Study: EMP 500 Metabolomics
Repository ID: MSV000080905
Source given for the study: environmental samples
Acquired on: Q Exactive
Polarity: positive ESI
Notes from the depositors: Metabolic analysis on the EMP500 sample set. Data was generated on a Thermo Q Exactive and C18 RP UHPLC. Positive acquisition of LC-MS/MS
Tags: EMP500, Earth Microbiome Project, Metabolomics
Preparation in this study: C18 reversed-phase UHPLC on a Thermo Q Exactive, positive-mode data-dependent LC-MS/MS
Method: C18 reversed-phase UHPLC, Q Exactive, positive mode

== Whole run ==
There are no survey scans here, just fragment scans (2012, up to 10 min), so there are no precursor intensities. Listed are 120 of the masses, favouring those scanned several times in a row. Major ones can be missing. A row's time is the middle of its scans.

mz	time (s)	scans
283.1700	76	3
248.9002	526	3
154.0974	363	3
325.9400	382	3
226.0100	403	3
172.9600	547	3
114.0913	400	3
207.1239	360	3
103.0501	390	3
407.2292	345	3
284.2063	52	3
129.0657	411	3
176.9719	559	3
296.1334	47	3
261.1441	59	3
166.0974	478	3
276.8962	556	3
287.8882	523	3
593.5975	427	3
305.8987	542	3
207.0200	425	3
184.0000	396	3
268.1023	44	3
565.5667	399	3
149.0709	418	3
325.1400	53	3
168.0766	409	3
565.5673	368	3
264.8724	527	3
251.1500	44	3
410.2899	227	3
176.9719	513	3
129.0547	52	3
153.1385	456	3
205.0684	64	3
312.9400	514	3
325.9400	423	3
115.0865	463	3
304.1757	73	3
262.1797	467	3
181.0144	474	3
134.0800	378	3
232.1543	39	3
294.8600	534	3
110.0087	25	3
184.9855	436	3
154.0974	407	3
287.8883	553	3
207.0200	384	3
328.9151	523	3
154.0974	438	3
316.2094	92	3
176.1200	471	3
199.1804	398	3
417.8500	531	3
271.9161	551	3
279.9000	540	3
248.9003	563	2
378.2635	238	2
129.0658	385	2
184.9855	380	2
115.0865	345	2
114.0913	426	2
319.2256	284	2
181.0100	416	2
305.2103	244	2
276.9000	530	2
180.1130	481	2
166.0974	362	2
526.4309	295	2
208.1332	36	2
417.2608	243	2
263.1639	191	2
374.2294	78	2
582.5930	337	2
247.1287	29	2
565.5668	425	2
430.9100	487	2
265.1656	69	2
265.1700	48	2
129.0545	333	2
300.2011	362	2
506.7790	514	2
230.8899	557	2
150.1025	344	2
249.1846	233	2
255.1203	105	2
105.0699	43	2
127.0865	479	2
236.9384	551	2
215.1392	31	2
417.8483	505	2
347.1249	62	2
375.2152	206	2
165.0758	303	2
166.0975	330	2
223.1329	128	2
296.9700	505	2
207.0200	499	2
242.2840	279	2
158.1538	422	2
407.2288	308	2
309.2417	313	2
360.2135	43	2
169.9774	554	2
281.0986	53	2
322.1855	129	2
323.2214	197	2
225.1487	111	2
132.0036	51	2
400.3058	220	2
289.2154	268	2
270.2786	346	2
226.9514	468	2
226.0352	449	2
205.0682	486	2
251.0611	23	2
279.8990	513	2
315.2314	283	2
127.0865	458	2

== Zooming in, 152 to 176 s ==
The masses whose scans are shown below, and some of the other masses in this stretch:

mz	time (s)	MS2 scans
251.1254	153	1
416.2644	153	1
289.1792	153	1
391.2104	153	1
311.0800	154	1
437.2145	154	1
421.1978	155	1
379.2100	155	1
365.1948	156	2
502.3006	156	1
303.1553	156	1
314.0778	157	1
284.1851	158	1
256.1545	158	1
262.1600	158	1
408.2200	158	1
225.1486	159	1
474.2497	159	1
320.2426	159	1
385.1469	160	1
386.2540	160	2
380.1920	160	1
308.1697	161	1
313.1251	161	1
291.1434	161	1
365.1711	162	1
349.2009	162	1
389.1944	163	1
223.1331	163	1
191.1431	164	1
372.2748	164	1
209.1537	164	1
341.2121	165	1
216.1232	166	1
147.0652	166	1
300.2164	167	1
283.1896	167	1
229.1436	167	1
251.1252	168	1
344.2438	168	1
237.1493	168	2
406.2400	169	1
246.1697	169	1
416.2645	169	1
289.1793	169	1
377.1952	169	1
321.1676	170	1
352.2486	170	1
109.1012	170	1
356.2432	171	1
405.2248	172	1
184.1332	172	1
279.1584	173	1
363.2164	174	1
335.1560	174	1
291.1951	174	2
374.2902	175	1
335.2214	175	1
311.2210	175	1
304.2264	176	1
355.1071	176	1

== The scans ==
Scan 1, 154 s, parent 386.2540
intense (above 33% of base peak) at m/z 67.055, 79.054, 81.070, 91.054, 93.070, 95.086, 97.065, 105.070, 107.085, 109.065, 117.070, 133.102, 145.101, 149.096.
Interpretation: Composition C20H36NO6+; not identified further.
Fragment ions: 67.055 C5H7+ | 79.054 C6H7+ | 81.070 C6H9+ | 91.054 C7H7+ | 93.070 C7H9+ | 95.086 C7H11+ | 97.065 C6H9O+ | 105.070 C8H9+ | 107.085 C8H11+ | 109.065 C7H9O+ | 117.070 C9H9+ | 133.102 C10H13+ | 145.101 C11H13+ | 149.096 C10H13O+

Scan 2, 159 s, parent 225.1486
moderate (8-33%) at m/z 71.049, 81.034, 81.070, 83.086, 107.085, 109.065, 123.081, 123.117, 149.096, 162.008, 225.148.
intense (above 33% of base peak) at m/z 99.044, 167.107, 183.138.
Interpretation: Composition C13H21O3+; not identified further.
Fragment ions: 71.049 C4H7O+ (loss of C9H14O2) | 81.034 C5H5O+ (loss of C8H16O2) | 81.070 C6H9+ (loss of C7H12O3) | 83.086 C6H11+ (loss of C7H10O3) | 99.044 C5H7O2+ (loss of C8H14O) | 107.085 C8H11+ (loss of C5H10O3) | 109.065 C7H9O+ (loss of C6H12O2) | 123.081 C8H11O+ (loss of C5H10O2) | 123.117 C9H15+ (loss of C4H6O3) | 149.096 C10H13O+ (loss of C3H8O2) | 167.107 C10H15O2+ (loss of C3H6O) | 183.138 C11H19O2+ (loss of C2H2O) | 225.148 C13H21O3+ precursor

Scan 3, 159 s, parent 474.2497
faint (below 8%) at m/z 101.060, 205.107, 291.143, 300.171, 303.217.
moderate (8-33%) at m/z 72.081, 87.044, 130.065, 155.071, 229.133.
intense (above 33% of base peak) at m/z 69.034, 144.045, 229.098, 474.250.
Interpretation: Best ion formula, uncertain: C27H32N5O3+.
Fragment ions: 69.034 C4H5O+ | 72.081 C4H10N+ | 87.044 C4H7O2+ | 101.060 C5H9O2+ | 130.065 C9H8N+ | 144.045 C9H6NO+ | 155.071 C8H11O3+ | 229.098 C13H13N2O2+ | 229.133 C14H17N2O+ | 300.171 C17H22N3O2+ (loss of C10H10N2O) | 303.217 C17H27N4O+ (loss of C10H5NO2) | 474.250 C27H32N5O3+ precursor

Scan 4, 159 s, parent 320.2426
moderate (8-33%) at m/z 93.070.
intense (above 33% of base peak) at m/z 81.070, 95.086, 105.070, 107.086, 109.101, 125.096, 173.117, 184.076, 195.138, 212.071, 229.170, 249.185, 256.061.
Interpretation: Fragments with one fitting formula: 109.101 C8H13+, 107.086 C8H11+, 105.070 C8H9+, 95.086 C7H11+, 93.070 C7H9+, 81.070 C6H9+. Formula: undetermined. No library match.

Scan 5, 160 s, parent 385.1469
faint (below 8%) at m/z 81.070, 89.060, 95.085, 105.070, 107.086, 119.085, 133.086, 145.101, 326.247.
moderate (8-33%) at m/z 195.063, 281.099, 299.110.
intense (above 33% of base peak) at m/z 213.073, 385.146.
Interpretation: C16H26NaO9+; most likely C16H26O9 as [M+Na]+. No structure assigned.
Fragment ions: 81.070 C6H9+ | 89.060 C4H9O2+ | 95.085 C7H11+ | 105.070 C8H9+ | 107.086 C8H11+ | 119.085 C9H11+ | 133.086 C6H13O3+ | 145.101 C11H13+ | 195.063 C8H12NaO4+ (loss of C8H14O5) | 213.073 C8H14NaO5+ (loss of C8H12O4) | 281.099 C12H18NaO6+ (loss of C4H8O3) | 299.110 C12H20NaO7+ (loss of C4H6O2) | 385.146 C16H26NaO9+ precursor
Possible structures for C16H26O9 [M+Na]+ (probability): 46% CC(O)CC(=O)OC(C)CC(=O)OC(C)CC(=O)OC(C)CC(=O)O | 4% CCC(O)C(=O)OC(CC)C(=O)OC(CC)C(=O)OC(CC)C(=O)O | 50% none of these

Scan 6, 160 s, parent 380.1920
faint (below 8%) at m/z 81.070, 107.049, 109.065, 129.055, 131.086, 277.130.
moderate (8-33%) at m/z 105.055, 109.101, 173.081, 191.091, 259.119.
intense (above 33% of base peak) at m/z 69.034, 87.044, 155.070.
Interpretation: Elutes with scan 5, and the two masses fit one molecule, C16H26O9, as [M+Na]+ there and [M+NH4]+ here. [M+NH4]+ of C16H26O9, probably CC(O)CC(=O)OC(C)CC(=O)OC(C)CC(=O)OC(C)CC(=O)O.
Fragment ions: 69.034 C4H5O+ | 81.070 C6H9+ | 87.044 C4H7O2+ | 105.055 C4H9O3+ | 107.049 C7H7O+ | 109.065 C7H9O+ | 109.101 C8H13+ | 129.055 C6H9O3+ | 131.086 C10H11+ | 155.070 C8H11O3+ | 173.081 C8H13O4+ | 191.091 C8H15O5+ (loss of C8H15NO4) | 259.119 C12H19O6+ (loss of C4H11NO3) | 277.130 C12H21O7+ (loss of C4H9NO2)
Possible structures for C16H26O9 [M+NH4]+ (probability): 75% CC(O)CC(=O)OC(C)CC(=O)OC(C)CC(=O)OC(C)CC(=O)O | 25% none of these

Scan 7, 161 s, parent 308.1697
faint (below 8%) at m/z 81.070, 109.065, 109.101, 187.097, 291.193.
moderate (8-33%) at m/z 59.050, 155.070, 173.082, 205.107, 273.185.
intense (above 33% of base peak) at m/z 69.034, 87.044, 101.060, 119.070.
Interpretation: C13H26NO7+; most likely C13H22O7 as [M+NH4]+. No structure assigned.
Fragment ions: 59.050 C3H7O+ | 69.034 C4H5O+ | 81.070 C6H9+ | 87.044 C4H7O2+ | 101.060 C5H9O2+ | 109.065 C7H9O+ | 109.101 C8H13+ (loss of C5H13NO7) | 119.070 C5H11O3+ (loss of C8H15NO4) | 155.070 C8H11O3+ | 173.082 C8H13O4+ (loss of C5H13NO3) | 187.097 C9H15O4+ (loss of C4H11NO3) | 205.107 C9H17O5+ (loss of C4H9NO2)
Possible structures for C13H22O7 [M+NH4]+ (probability): 11% COC(=O)CC(C)OC(=O)CC(C)OC(=O)CC(C)O | 89% none of these

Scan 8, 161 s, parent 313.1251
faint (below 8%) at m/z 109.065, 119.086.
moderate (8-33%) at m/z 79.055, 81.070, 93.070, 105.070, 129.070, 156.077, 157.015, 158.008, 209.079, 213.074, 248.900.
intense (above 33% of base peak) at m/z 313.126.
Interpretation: Appears at about the same time as scan 7, and together they fit one molecule, C13H22O7, as [M+NH4]+ there and [M+Na]+ here. So this ion is probably C13H22NaO7+.
Fragment ions: 79.055 C6H7+ | 81.070 C6H9+ | 93.070 C7H9+ | 105.070 C8H9+ | 109.065 C7H9O+ | 119.086 C9H11+ | 129.070 C10H9+ | 209.079 C9H14NaO4+ (loss of C4H8O3) | 213.074 C8H14NaO5+ (loss of C5H8O2) | 313.126 C13H22NaO7+ precursor

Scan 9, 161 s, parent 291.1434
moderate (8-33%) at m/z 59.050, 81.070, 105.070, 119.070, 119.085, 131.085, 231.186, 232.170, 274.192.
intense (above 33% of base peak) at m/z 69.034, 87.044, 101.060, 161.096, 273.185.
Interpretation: Comes out with scan 7, and together they fit one molecule, C13H22O7, as [M+NH4]+ there and [M+H]+ here. So this ion is probably C13H23O7+.
Fragment ions: 59.050 C3H7O+ | 69.034 C4H5O+ | 81.070 C6H9+ | 87.044 C4H7O2+ | 101.060 C5H9O2+ (loss of C8H14O5) | 105.070 C8H9+ | 119.070 C5H11O3+ (loss of C8H12O4) | 119.085 C9H11+ | 131.085 C10H11+ | 161.096 C11H13O+
Possible structures for C13H22O7 [M+H]+ (probability): 14% COC(=O)CC(C)OC(=O)CC(C)OC(=O)CC(C)O | 3% 3-[3-(4-hydroxybutanoyloxy)pentanoyloxy]butanoic acid, CCC(CC(=O)OC(C)CC(=O)O)OC(=O)CCCO | 83% none of these

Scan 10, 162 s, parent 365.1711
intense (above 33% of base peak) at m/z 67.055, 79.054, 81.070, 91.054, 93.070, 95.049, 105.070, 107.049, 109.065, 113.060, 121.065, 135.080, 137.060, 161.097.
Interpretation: Fragments with one fitting formula: 121.065 C8H9O+, 109.065 C7H9O+, 107.049 C7H7O+, 105.070 C8H9+, 93.070 C7H9+, 91.054 C7H7+, 81.070 C6H9+, 79.054 C6H7+, 67.055 C5H7+. Tentative formulas, best first: C18H25N2O6+, score 0.20. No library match.

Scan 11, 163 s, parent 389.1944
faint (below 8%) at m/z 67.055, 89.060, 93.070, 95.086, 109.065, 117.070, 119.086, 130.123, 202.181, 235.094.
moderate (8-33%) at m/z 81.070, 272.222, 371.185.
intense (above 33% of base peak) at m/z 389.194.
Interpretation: Best ion formula, uncertain: C22H29O6+. A better scan would help confirm this.
Fragment ions: 67.055 C5H7+ | 81.070 C6H9+ | 93.070 C7H9+ | 95.086 C7H11+ | 109.065 C7H9O+ | 117.070 C9H9+ | 119.086 C9H11+ | 371.185 C22H27O5+ (loss of H2O) | 389.194 C22H29O6+ precursor

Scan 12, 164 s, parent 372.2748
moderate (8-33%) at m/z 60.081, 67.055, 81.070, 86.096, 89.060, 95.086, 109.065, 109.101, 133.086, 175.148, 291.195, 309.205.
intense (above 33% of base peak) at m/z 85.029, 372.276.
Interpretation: Fragments are those of a acylcarnitine. Mass fits CAR 13:1;O, C20H37NO5, as [M+H]+.
Fragment ions: 60.081 C3H10N+ | 67.055 C5H7+ | 81.070 C6H9+ | 85.029 C4H5O2+ | 86.096 C5H12N+ | 95.086 C7H11+ | 109.065 C7H9O+ | 109.101 C8H13+ | 175.148 C13H19+ | 291.195 C18H27O3+ | 309.205 C18H29O4+ | 372.276 C20H38NO5+ precursor

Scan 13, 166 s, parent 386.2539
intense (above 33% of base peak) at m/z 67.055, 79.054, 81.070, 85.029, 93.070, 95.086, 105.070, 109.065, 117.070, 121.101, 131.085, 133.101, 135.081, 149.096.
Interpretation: Composition C20H36NO6+; not identified further.
Fragment ions: 67.055 C5H7+ | 79.054 C6H7+ | 81.070 C6H9+ | 85.029 C4H5O2+ | 93.070 C7H9+ | 95.086 C7H11+ | 105.070 C8H9+ | 109.065 C7H9O+ | 117.070 C9H9+ | 121.101 C9H13+ | 131.085 C10H11+ | 133.101 C10H13+ | 135.081 C9H11O+ | 149.096 C10H13O+

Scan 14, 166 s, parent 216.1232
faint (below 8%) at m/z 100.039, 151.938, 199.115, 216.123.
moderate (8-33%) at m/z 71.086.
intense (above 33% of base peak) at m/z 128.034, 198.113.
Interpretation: C10H18NO4+; most likely C10H17NO4 as [M+H]+. No structure assigned.
Fragment ions: 71.086 C5H11+ (loss of C5H7NO4) | 128.034 C5H6NO3+ (loss of C5H12O) | 198.113 C10H16NO3+ (loss of H2O) | 216.123 C10H18NO4+ precursor

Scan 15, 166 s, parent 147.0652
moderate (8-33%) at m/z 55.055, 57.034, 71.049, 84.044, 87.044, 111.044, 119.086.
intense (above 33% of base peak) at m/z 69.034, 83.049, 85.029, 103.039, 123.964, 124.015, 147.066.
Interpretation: Composition C6H11O4+; not identified further.
Fragment ions: 55.055 C4H7+ (loss of C2H4O4) | 57.034 C3H5O+ (loss of C3H6O3) | 69.034 C4H5O+ (loss of C2H6O3) | 71.049 C4H7O+ (loss of C2H4O3) | 83.049 C5H7O+ (loss of CH2O2 + H2O) | 85.029 C4H5O2+ (loss of C2H6O2) | 87.044 C4H7O2+ (loss of C2H4O2) | 103.039 C4H7O3+ (loss of C2H4O) | 111.044 C6H7O2+ (loss of 2 H2O) | 147.066 C6H11O4+ precursor
Possible structures (probability): 21% Isosorbide, OC1COC2C(O)COC12 as [M+H]+ | 8% 1,5-anhydro-glucitol, OCC1OCC(O)C(O)C1O as [M+H-H2O]+ | 7% Arabino-2-deoxyhexose, OCC1OC(O)CC(O)C1O as [M+H-H2O]+ | 5% 2-[(1R)-1,2-dihydroxyethyl]oxolane-3,4-diol, OCC(O)C1OCC(O)C1O as [M+H-H2O]+ | 3% 5-[(1R)-1,2-dihydroxyethyl]oxolane-2,4-diol, OCC(O)C1OC(O)CC1O as [M+H-H2O]+ | 56% none of these

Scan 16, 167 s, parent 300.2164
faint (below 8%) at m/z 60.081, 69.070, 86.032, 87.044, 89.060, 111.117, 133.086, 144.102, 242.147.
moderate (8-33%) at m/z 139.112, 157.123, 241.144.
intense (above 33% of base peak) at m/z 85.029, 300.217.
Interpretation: Lipid: CAR 9:1 (C16H29NO4, [M+H]+).
Fragment ions: 60.081 C3H10N+ | 69.070 C5H9+ | 85.029 C4H5O2+ | 139.112 C9H15O+ (loss of C7H15NO3) | 157.123 C9H17O2+ (loss of C7H13NO2) | 241.144 C13H21O4+ (loss of C3H9N) | 300.217 C16H30NO4+ precursor

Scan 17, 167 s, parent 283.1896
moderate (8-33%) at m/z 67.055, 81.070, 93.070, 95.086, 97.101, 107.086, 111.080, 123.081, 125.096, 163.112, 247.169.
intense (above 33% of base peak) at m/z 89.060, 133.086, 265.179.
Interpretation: Composition C16H27O4+; not identified further.
Fragment ions: 67.055 C5H7+ | 81.070 C6H9+ | 93.070 C7H9+ (loss of C9H18O4) | 95.086 C7H11+ (loss of C9H16O4) | 97.101 C7H13+ (loss of C9H14O4) | 107.086 C8H11+ (loss of C8H16O4) | 111.080 C7H11O+ (loss of C9H16O3) | 123.081 C8H11O+ (loss of C8H16O3) | 125.096 C8H13O+ (loss of C8H14O3) | 163.112 C11H15O+ (loss of C5H12O3) | 247.169 C16H23O2+ (loss of 2 H2O) | 265.179 C16H25O3+ (loss of H2O)

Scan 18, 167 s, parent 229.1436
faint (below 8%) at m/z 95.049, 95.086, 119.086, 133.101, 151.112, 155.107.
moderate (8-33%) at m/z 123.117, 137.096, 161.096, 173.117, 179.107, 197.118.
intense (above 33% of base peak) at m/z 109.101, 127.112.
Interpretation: C12H21O4+; most likely C12H20O4 as [M+H]+. No structure assigned. Likely class: Keto acids and derivatives.
Fragment ions: 95.049 C6H7O+ (loss of C6H14O3) | 95.086 C7H11+ (loss of C5H10O4) | 109.101 C8H13+ (loss of C4H8O4) | 119.086 C9H11+ | 123.117 C9H15+ (loss of C3H6O4) | 127.112 C8H15O+ (loss of C4H6O3) | 133.101 C10H13+ | 137.096 C9H13O+ (loss of C3H8O3) | 155.107 C9H15O2+ (loss of C3H6O2) | 161.096 C11H13O+ | 173.117 C9H17O3+ (loss of C3H4O) | 179.107 C11H15O2+ | 197.118 C11H17O3+ (loss of CH4O)

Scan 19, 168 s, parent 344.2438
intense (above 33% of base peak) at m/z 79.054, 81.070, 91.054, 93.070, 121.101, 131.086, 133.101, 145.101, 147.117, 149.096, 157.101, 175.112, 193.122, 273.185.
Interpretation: C18H34NO5+; most likely C18H30O5 as [M+NH4]+. No structure assigned.
Fragment ions: 79.054 C6H7+ | 81.070 C6H9+ | 91.054 C7H7+ | 93.070 C7H9+ | 121.101 C9H13+ | 131.086 C10H11+ | 133.101 C10H13+ | 145.101 C11H13+ | 147.117 C11H15+ | 149.096 C10H13O+ | 157.101 C12H13+ | 175.112 C12H15O+ | 273.185 C18H25O2+

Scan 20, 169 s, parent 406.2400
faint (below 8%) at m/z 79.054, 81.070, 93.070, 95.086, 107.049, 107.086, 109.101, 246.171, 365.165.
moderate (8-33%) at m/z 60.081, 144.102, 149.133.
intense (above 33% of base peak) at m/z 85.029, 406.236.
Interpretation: Tentative formulas, best first: C23H36NO3S+, score 0.56. If right, neutral C23H35NO3S, [M+H]+. If C23H36NO3S+: assigned product ions: 149.133 C11H17+, 144.102 C7H14NO2+, 109.101 C8H13+, 107.086 C8H11+, 95.086 C7H11+, 93.070 C7H9+, 85.029 C4H5O2+, 81.070 C6H9+, 60.081 C3H10N+. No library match.

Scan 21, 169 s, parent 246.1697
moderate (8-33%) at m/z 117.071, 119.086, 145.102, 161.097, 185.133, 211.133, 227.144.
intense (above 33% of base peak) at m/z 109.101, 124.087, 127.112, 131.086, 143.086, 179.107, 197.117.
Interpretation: Comes out with scan 18, and the two masses fit one molecule, C12H20O4, as [M+H]+ there and [M+NH4]+ here. That would make the ion C12H24NO4+.
Fragment ions: 109.101 C8H13+ (loss of C4H11NO4) | 117.071 C9H9+ | 119.086 C9H11+ | 127.112 C8H15O+ (loss of C4H9NO3) | 131.086 C10H11+ | 143.086 C11H11+ | 145.102 C11H13+ | 161.097 C11H13O+ | 179.107 C11H15O2+ | 197.117 C11H17O3+ | 211.133 C12H19O3+ (loss of H2O + NH3)

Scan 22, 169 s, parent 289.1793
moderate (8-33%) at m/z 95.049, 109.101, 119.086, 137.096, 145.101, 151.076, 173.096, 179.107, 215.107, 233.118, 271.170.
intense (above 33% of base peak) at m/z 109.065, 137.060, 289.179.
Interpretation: Composition C18H25O3+; not identified further.
Fragment ions: 95.049 C6H7O+ (loss of C12H18O2) | 109.065 C7H9O+ (loss of C11H16O2) | 109.101 C8H13+ (loss of C10H12O3) | 119.086 C9H11+ (loss of C9H14O3) | 137.060 C8H9O2+ (loss of C10H16O) | 137.096 C9H13O+ (loss of C9H12O2) | 145.101 C11H13+ (loss of C7H12O3) | 151.076 C9H11O2+ (loss of C9H14O) | 173.096 C12H13O+ (loss of C6H12O2) | 179.107 C11H15O2+ (loss of C7H10O) | 215.107 C14H15O2+ (loss of C4H10O) | 233.118 C14H17O3+ (loss of C4H8) | 271.170 C18H23O2+ (loss of H2O) | 289.179 C18H25O3+ precursor

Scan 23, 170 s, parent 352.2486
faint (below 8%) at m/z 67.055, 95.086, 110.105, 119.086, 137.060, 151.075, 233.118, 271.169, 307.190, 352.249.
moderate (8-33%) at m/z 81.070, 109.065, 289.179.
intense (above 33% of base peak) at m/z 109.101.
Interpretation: C20H34NO4+; most likely C20H30O4 as [M+NH4]+. No structure assigned.
Fragment ions: 67.055 C5H7+ | 81.070 C6H9+ | 95.086 C7H11+ | 109.065 C7H9O+ | 109.101 C8H13+ | 119.086 C9H11+ | 137.060 C8H9O2+ | 151.075 C9H11O2+ | 289.179 C18H25O3+ | 307.190 C18H27O4+ (loss of C2H7N) | 352.249 C20H34NO4+ precursor

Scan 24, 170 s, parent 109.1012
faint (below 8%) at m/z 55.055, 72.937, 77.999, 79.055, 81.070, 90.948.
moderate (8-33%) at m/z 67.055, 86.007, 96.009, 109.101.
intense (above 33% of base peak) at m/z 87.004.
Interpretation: Composition C8H13+; not identified further. A better scan would help confirm this. Much of the strong signal is not assigned to this ion.

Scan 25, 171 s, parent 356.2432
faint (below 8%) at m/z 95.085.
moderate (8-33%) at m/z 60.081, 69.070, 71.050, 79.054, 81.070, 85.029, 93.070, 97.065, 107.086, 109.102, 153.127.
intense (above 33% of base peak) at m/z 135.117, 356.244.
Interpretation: C19H34NO5+; most likely C19H33NO5 as [M+H]+. No structure assigned.
Fragment ions: 60.081 C3H10N+ | 69.070 C5H9+ | 71.050 C4H7O+ | 79.054 C6H7+ | 81.070 C6H9+ | 85.029 C4H5O2+ | 93.070 C7H9+ | 95.085 C7H11+ | 97.065 C6H9O+ | 107.086 C8H11+ | 109.102 C8H13+ | 135.117 C10H15+ | 153.127 C10H17O+ | 356.244 C19H34NO5+ precursor

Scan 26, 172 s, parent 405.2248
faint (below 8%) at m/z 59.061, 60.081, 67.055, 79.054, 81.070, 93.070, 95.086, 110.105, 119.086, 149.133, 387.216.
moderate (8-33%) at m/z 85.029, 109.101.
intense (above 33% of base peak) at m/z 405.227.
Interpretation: Best ion formula, uncertain: C21H34NaO6+. Another ion of the same compound would help confirm this.
Fragment ions: 67.055 C5H7+ | 79.054 C6H7+ | 81.070 C6H9+ | 85.029 C4H5O2+ | 93.070 C7H9+ | 95.086 C7H11+ | 109.101 C8H13+ | 119.086 C9H11+ | 149.133 C11H17+ | 387.216 C21H32NaO5+ (loss of H2O) | 405.227 C21H34NaO6+ precursor

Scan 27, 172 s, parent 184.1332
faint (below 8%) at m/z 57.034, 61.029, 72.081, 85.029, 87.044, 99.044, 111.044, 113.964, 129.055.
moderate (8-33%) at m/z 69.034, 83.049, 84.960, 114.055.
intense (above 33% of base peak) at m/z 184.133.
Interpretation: Composition C10H18NO2+; not identified further. A better scan would help confirm this.
Fragment ions: 57.034 C3H5O+ (loss of C7H13NO) | 61.029 C2H5O2+ (loss of C8H13N) | 69.034 C4H5O+ (loss of C6H13NO) | 83.049 C5H7O+ (loss of C5H11NO) | 85.029 C4H5O2+ (loss of C6H13N) | 87.044 C4H7O2+ (loss of C6H11N) | 99.044 C5H7O2+ (loss of C5H11N) | 111.044 C6H7O2+ (loss of C4H11N) | 184.133 C10H18NO2+ precursor

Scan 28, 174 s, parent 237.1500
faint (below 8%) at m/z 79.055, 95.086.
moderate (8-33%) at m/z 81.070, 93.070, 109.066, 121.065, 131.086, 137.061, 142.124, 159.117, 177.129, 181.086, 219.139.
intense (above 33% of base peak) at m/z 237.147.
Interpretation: Composition C14H21O3+; not identified further.
Fragment ions: 79.055 C6H7+ (loss of C8H14O3) | 81.070 C6H9+ (loss of C8H12O3) | 93.070 C7H9+ (loss of C7H12O3) | 95.086 C7H11+ (loss of C7H10O3) | 109.066 C7H9O+ (loss of C7H12O2) | 121.065 C8H9O+ (loss of C6H12O2) | 131.086 C10H11+ (loss of C4H10O3) | 137.061 C8H9O2+ (loss of C6H12O) | 159.117 C12H15+ (loss of C2H6O3) | 181.086 C10H13O3+ (loss of C4H8) | 219.139 C14H19O2+ (loss of H2O) | 237.147 C14H21O3+ precursor

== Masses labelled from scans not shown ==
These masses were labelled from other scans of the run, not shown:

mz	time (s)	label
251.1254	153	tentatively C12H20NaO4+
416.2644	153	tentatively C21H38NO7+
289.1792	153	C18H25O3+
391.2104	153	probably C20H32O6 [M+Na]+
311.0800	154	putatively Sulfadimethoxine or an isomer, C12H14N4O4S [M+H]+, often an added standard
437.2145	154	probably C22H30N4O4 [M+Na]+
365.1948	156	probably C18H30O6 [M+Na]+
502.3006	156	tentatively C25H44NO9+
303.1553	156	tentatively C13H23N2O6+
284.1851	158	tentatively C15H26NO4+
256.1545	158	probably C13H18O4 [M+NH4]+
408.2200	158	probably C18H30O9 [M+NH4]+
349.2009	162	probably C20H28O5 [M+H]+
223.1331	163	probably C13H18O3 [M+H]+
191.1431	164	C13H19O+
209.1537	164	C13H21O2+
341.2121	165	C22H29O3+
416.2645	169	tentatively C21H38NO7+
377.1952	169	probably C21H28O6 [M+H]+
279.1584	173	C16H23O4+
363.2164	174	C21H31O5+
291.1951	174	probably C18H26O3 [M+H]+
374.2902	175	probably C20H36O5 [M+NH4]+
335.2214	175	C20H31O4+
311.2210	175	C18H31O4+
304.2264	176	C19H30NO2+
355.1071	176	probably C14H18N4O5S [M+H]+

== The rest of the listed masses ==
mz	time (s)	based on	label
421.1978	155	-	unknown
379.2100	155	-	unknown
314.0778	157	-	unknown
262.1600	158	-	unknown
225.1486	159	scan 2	C13H21O3+
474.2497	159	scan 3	tentatively C27H32N5O3+
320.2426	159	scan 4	unknown
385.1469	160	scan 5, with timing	probably [M+Na]+ of the molecule that gives 380.1920 (C16H26O9)
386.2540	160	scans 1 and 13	C20H36NO6+
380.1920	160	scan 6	likely CC(O)CC(=O)OC(C)CC(=O)OC(C)CC(=O)OC(C)CC(=O)O, C16H26O9 [M+NH4]+
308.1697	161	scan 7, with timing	probably [M+NH4]+ of the molecule that gives 291.1434 (C13H22O7)
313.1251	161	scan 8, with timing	probably [M+Na]+ of the molecule that gives 291.1434 (C13H22O7)
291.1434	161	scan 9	probably C13H22O7 [M+H]+
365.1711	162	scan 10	unknown
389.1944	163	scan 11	tentatively C22H29O6+
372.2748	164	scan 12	CAR 13:1;O, C20H37NO5 [M+H]+
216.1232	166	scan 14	probably C10H17NO4 [M+H]+
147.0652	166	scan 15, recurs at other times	C6H11O4+ (perhaps background, or a peak's tail)
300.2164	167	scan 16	CAR 9:1, C16H29NO4 [M+H]+
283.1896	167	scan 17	C16H27O4+
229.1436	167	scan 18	probably C12H20O4 [M+H]+
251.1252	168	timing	probably [M+Na]+ of the molecule that gives 229.1436 (C12H20O4)
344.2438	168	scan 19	probably C18H30O5 [M+NH4]+
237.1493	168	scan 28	C14H21O3+
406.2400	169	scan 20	unknown
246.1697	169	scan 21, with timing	probably [M+NH4]+ of the molecule that gives 229.1436 (C12H20O4)
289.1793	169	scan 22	C18H25O3+
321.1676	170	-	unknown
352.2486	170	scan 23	probably C20H30O4 [M+NH4]+
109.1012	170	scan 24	probably C8H13+ (the spectrum may be mixed)
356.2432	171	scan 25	probably C19H33NO5 [M+H]+
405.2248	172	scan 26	tentatively C21H34NaO6+
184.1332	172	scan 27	probably C10H18NO2+
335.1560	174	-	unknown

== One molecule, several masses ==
- At 160 s, 2 masses probably come from one molecule, likely CC(O)CC(=O)OC(C)CC(=O)OC(C)CC(=O)OC(C)CC(=O)O (C16H26O9): 380.1920 [M+NH4]+ and 385.1469 [M+Na]+.
- At 161 s, 3 masses probably come from one molecule, C13H22O7: 291.1434 [M+H]+, 313.1251 [M+Na]+ and 308.1697 [M+NH4]+.
- At 167 s, 3 masses probably come from one molecule, C12H20O4: 229.1436 [M+H]+, 251.1252 [M+Na]+ and 246.1697 [M+NH4]+.